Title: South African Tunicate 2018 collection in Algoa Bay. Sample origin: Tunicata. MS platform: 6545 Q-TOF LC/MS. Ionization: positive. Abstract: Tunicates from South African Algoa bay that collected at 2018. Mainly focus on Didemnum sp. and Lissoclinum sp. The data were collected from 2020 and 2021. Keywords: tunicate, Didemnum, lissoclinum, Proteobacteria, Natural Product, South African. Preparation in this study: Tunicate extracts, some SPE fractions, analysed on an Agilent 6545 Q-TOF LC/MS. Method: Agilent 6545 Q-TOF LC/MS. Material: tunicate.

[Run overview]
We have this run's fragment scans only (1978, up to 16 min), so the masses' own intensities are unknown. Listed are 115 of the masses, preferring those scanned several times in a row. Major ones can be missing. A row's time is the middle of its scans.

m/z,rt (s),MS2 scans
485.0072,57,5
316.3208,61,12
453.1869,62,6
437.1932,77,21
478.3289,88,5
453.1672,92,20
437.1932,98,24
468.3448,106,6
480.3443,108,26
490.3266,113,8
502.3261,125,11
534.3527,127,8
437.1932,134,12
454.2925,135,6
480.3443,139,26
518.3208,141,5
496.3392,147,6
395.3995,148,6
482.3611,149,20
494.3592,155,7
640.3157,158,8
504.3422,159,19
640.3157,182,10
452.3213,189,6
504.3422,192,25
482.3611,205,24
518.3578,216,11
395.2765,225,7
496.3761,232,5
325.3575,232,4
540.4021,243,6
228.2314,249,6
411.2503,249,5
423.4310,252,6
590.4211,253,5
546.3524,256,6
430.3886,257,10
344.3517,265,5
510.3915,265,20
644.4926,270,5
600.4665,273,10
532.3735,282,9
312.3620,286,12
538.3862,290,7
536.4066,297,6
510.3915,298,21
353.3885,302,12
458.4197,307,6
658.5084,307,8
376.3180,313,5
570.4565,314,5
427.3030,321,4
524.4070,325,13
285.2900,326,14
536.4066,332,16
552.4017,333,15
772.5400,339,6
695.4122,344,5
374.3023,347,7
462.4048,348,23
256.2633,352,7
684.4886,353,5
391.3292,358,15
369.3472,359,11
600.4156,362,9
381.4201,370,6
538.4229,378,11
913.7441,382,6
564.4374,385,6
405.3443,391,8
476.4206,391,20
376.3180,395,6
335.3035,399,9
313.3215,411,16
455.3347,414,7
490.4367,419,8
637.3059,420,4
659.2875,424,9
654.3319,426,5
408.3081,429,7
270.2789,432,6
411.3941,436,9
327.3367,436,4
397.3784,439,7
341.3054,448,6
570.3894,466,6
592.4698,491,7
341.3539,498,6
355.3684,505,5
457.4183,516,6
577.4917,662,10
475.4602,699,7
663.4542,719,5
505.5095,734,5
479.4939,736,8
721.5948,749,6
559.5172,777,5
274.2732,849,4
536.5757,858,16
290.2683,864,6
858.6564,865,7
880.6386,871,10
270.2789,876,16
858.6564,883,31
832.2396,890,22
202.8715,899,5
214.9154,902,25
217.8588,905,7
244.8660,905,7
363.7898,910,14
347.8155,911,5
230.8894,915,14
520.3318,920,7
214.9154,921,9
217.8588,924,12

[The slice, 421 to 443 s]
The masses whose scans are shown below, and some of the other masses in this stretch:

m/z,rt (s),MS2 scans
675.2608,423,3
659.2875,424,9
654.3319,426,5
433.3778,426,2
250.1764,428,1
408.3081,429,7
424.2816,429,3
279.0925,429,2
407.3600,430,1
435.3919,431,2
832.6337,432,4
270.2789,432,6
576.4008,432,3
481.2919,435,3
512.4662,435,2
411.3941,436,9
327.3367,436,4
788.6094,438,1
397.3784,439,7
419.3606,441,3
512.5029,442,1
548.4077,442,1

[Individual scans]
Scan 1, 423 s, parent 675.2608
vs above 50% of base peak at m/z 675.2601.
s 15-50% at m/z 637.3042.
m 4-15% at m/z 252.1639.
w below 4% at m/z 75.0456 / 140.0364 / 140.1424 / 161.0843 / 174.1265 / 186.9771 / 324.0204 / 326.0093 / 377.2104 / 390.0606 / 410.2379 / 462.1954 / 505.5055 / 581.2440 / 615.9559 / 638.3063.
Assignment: By mass alone: 174.1265 C12H16N+, 140.1424 C9H18N+.

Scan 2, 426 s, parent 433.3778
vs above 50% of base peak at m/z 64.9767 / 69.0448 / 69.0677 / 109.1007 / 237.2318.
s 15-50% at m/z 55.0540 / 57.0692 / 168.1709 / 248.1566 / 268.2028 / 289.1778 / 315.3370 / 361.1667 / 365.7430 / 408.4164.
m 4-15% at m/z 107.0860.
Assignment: Ion formula probably C25H50N2NaO2+. Another ion of the same compound would help confirm this. Much of the strong signal is not assigned to this ion.

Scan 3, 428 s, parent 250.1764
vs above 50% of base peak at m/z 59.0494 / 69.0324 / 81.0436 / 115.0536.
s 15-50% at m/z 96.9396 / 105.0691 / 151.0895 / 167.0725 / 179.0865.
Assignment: Ion formula probably C13H25NNaO2+. Another ion of the same compound would help confirm this.

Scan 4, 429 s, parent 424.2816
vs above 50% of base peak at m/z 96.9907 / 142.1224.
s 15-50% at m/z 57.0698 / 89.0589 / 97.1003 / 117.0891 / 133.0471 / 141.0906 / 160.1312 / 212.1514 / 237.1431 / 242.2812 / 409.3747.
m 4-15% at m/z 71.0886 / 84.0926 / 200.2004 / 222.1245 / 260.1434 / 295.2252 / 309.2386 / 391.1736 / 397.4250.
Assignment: By mass alone: 142.1224 C8H16NO+, 141.0906 C8H13O2+, 97.1003 C7H13+, 89.0589 C4H9O2+, 57.0698 C4H9+. Possible markers: 89.0589 (polyethylene glycol unit).

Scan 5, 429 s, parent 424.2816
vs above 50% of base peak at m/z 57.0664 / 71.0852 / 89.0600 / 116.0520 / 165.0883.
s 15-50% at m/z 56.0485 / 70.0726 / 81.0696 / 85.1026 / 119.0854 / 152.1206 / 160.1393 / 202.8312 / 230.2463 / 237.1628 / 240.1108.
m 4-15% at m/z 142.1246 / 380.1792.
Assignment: By mass alone: 119.0854 C9H11+, 89.0600 C4H9O2+, 81.0696 C6H9+, 71.0852 C5H11+, 56.0485 C3H6N+. Possible markers: 89.0600 (polyethylene glycol unit).

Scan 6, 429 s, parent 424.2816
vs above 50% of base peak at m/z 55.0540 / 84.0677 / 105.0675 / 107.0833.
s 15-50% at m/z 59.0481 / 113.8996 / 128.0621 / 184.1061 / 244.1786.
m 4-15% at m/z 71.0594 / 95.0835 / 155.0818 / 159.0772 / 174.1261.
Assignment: By mass alone: 174.1261 C12H16N+, 71.0594 C3H7N2+, 59.0481 C3H7O+, 55.0540 C4H7+.

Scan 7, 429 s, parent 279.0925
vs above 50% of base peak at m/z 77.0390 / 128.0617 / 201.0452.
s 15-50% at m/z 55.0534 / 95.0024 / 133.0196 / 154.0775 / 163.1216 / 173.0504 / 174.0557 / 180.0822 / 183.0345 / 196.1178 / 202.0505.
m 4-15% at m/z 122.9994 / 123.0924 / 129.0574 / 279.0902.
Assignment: Triphenylphosphine oxide, O=P(c1ccccc1)(c1ccccc1)c1ccccc1; C18H15OP, [M+H]+. No standard was run.

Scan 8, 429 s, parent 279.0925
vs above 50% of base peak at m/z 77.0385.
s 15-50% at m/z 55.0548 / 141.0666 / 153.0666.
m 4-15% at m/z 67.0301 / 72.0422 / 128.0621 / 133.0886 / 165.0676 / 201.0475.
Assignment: Ion formula C18H16OP+; adduct and structure open.

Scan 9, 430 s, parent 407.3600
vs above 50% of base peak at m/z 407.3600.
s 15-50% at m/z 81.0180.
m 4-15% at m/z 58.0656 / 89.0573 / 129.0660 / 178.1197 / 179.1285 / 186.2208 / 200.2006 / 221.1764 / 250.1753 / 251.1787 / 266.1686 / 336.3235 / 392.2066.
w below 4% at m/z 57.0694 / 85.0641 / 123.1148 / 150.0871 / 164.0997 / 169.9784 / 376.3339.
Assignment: By mass alone: 58.0656 C3H8N+, 57.0694 C4H9+.

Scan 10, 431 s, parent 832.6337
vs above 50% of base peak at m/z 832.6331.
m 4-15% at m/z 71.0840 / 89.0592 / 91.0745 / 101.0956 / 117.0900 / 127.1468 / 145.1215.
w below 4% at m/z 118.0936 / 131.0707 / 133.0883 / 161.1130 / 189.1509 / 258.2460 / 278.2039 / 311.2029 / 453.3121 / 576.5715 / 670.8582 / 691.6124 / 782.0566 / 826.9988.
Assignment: Ion formula probably C42H90NO14+. A better scan would help confirm this.
Peak assignments: 89.0592 C4H9O2+; 91.0745 C4H11O2+; 101.0956 C6H13O+; 117.0900 C6H13O2+; 127.1468 C9H19+; 145.1215 C8H17O2+; 189.1509 C13H19N+•; 453.3121 C33H41O+; 832.6331 C42H90NO14+ (precursor)

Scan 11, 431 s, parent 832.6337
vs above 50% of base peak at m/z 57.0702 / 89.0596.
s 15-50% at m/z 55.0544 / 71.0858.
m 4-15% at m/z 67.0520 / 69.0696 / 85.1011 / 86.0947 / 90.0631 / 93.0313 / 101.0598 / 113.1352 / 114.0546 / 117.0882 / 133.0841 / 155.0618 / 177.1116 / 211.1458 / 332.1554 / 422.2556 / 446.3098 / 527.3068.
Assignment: [M+NH4]+ of C42H86O14; a weak lead is CCCCCCCCCCCCCCCCOCCOCCOCCOCCOCCOCCOCCOCCOCCOCCOCCOCCOCCO or something close to it. A better scan would help confirm this.
Peak assignments: 55.0544 C4H7+; 57.0702 C4H9+; 69.0696 C5H9+; 71.0858 C5H11+; 85.1011 C6H13+; 89.0596 C4H9O2+; 101.0598 C5H9O2+; 177.1116 C8H17O4+; 446.3098 C23H44NO7+

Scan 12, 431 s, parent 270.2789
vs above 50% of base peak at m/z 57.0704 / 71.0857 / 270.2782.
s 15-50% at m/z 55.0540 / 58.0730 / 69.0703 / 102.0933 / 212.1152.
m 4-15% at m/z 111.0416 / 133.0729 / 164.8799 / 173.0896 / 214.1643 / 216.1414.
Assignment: Ion formula C17H36NO+; adduct and structure open.
Peak assignments: 55.0540 C4H7+; 57.0704 C4H9+; 69.0703 C5H9+; 71.0857 C5H11+; 270.2782 C17H36NO+ (precursor)

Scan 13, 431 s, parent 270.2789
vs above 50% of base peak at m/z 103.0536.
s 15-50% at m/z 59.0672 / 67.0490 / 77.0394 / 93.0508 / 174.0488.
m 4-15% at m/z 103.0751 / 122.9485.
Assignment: Ion formula probably C17H36NO+. Much of the strong signal is not assigned to this ion.

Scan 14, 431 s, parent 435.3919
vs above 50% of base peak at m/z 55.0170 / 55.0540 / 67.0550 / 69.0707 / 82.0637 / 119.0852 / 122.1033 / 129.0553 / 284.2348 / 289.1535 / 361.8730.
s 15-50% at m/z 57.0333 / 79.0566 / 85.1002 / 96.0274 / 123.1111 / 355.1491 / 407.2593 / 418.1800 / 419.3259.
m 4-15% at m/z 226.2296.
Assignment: By mass alone: 119.0852 C9H11+, 85.1002 C6H13+, 57.0333 C3H5O+, 55.0540 C4H7+, 55.0170 C3H3O+.

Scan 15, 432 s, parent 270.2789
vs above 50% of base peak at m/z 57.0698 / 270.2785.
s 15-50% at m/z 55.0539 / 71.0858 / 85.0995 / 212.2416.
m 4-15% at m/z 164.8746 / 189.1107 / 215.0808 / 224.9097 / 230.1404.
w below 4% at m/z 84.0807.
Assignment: Ion formula C17H36NO+; adduct and structure open. A better scan would help confirm this.
Peak assignments: 55.0539 C4H7+; 57.0698 C4H9+; 71.0858 C5H11+; 84.0807 C5H10N+; 270.2785 C17H36NO+ (precursor)

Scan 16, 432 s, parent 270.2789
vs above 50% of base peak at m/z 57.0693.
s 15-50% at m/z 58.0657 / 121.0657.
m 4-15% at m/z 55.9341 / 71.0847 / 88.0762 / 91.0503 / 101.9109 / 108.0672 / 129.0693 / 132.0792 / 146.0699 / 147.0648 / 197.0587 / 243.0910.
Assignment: Ion C17H36NO+, likely [M+H]+ of C17H35NO; structure open.
Peak assignments: 57.0693 C4H9+; 58.0657 C3H8N+; 71.0847 C5H11+; 88.0762 C4H10NO+

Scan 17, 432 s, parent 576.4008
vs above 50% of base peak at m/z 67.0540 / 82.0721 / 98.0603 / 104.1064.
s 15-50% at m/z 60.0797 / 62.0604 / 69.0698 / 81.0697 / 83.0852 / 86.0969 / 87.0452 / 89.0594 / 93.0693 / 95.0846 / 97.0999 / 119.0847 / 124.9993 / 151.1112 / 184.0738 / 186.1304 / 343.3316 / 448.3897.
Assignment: LPC 22:2, C30H58NO7P, [M+H]+; lysophosphatidylcholine by its class-specific fragments. The chain is known only by its carbons and double bonds.
Peak assignments: 60.0797 C3H10N+; 62.0604 C2H8NO+; 67.0540 C5H7+; 69.0698 C5H9+; 81.0697 C6H9+; 83.0852 C6H11+; 86.0969 C5H12N+; 93.0693 C7H9+; 95.0846 C7H11+; 97.0999 C7H13+; 98.0603 C5H8NO+; 104.1064 C5H14NO+; 119.0847 C9H11+; 124.9993 C2H6O4P+; 151.1112 C10H15O+; 448.3897 C25H55NO3P+

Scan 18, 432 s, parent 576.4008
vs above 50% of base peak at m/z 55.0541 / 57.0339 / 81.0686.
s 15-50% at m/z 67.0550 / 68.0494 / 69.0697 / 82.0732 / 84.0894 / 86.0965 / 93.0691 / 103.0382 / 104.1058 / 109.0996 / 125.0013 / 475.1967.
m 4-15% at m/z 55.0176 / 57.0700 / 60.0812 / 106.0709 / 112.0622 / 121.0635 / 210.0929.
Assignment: Ion formula probably C30H59NO7P+.
Peak assignments: 55.0176 C3H3O+; 55.0541 C4H7+; 57.0339 C3H5O+; 57.0700 C4H9+; 60.0812 C3H10N+; 68.0494 C4H6N+; 69.0697 C5H9+; 81.0686 C6H9+; 86.0965 C5H12N+; 93.0691 C7H9+; 103.0382 C4H7O3+; 104.1058 C5H14NO+; 121.0635 C8H9O+

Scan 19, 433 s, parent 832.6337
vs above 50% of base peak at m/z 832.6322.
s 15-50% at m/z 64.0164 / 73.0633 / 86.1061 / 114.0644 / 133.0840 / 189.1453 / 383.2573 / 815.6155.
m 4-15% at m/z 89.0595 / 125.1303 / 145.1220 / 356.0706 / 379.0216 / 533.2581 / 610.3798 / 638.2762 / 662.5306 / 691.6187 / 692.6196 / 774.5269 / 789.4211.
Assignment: Ion formula probably C42H90NO14+. A better scan would help confirm this.

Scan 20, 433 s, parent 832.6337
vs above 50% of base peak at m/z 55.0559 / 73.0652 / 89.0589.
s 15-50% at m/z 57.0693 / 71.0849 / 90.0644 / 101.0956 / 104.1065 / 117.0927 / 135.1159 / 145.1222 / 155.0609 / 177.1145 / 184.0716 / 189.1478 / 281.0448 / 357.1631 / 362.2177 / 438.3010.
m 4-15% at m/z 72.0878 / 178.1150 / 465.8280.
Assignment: By mass alone: 145.1222 C8H17O2+, 135.1159 C10H15+, 104.1065 C5H14NO+, 101.0956 C6H13O+, 89.0589 C4H9O2+, 73.0652 C4H9O+, 71.0849 C5H11+, 57.0693 C4H9+. Possible markers: 104.1065 (choline), 89.0589 (polyethylene glycol unit).

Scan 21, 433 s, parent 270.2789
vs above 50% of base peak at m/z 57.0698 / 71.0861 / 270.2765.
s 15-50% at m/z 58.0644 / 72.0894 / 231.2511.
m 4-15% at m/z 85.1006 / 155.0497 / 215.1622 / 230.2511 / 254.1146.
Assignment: Ion C17H36NO+, likely [M+H]+ of C17H35NO; structure open. A better scan would help confirm this.
Peak assignments: 57.0698 C4H9+; 58.0644 C3H8N+; 71.0861 C5H11+; 85.1006 C6H13+; 270.2765 C17H36NO+ (precursor)
Structure candidates for C17H35NO [M+H]+, most likely first: Capsi-amide, CC(=O)NCCCCCCCCCCCCC(C)C: 12%; N-Methyl hexadecanamide, CCCCCCCCCCCCCCCC(=O)NC: 8%; none of these: 80%

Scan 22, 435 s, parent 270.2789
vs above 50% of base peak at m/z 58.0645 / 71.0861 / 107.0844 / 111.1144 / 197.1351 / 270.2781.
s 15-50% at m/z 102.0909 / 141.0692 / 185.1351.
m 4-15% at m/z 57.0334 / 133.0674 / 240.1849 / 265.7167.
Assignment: Ion formula probably C17H36NO+.
Peak assignments: 57.0334 C3H5O+; 58.0645 C3H8N+; 71.0861 C5H11+; 102.0909 C5H12NO+; 107.0844 C8H11+; 270.2781 C17H36NO+ (precursor)
Structure candidates for C17H35NO [M+H]+, most likely first: Capsi-amide, CC(=O)NCCCCCCCCCCCCC(C)C: 35%; N-dodecylpentanamide, CCCCCCCCCCCCNC(=O)CCCC: 7%; 3-[4-(2-ethyl-3-methylhexyl)piperidin-1-yl]propan-1-ol, CCCC(C)C(CC)CC1CCN(CCCO)CC1: 5%; 4-tridecylmorpholine, CCCCCCCCCCCCCN1CCOCC1: 3%; none of these: 50%

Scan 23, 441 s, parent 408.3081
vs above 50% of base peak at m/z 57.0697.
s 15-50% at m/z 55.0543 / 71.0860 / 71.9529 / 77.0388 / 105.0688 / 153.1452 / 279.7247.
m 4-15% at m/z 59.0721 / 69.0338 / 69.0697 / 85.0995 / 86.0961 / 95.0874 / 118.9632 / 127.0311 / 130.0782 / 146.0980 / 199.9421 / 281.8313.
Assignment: By mass alone: 105.0688 C8H9+, 86.0961 C5H12N+, 77.0388 C6H5+, 71.0860 C5H11+, 69.0697 C5H9+, 69.0338 C4H5O+, 57.0697 C4H9+, 55.0543 C4H7+.

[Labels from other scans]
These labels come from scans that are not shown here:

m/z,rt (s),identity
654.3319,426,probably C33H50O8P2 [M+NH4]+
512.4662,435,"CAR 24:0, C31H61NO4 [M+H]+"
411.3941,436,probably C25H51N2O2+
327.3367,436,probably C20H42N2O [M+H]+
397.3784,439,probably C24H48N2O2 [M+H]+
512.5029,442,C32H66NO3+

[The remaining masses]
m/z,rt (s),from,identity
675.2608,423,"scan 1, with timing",probably [M+K]+ of the molecule that gives 654.3319 (C33H50O8P2)
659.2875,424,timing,probably [M+Na]+ of the molecule that gives 654.3319 (C33H50O8P2)
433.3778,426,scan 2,tentatively C25H50N2NaO2+ (the spectrum may be mixed)
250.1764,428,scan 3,tentatively C13H25NNaO2+
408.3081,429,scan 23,unknown
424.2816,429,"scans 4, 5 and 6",unknown
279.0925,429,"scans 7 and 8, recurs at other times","likely Triphenylphosphine oxide, C18H15OP [M+H]+, usually a lab contaminant (perhaps background, or a peak's tail)"
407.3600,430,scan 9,unknown
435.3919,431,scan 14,unknown
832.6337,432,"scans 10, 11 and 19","tentatively CCCCCCCCCCCCCCCCOCCOCCOCCOCCOCCOCCOCCOCCOCCOCCOCCOCCOCCO or an isomer, C42H86O14 [M+NH4]+, usually a lab contaminant"
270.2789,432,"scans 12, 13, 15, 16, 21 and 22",probably C17H35NO [M+H]+
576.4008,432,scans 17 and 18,"LPC 22:2, C30H58NO7P [M+H]+"
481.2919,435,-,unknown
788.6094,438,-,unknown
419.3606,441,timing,probably [M+Na]+ of the molecule that gives 397.3784 (C24H48N2O2)
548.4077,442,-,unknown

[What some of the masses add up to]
- At 426 s, 3 masses probably come from one molecule, C33H50O8P2: 654.3319 [M+NH4]+, 659.2875 [M+Na]+ and 675.2608 [M+K]+.
- At 439 s, 2 masses probably come from one molecule, C24H48N2O2: 397.3784 [M+H]+ and 419.3606 [M+Na]+.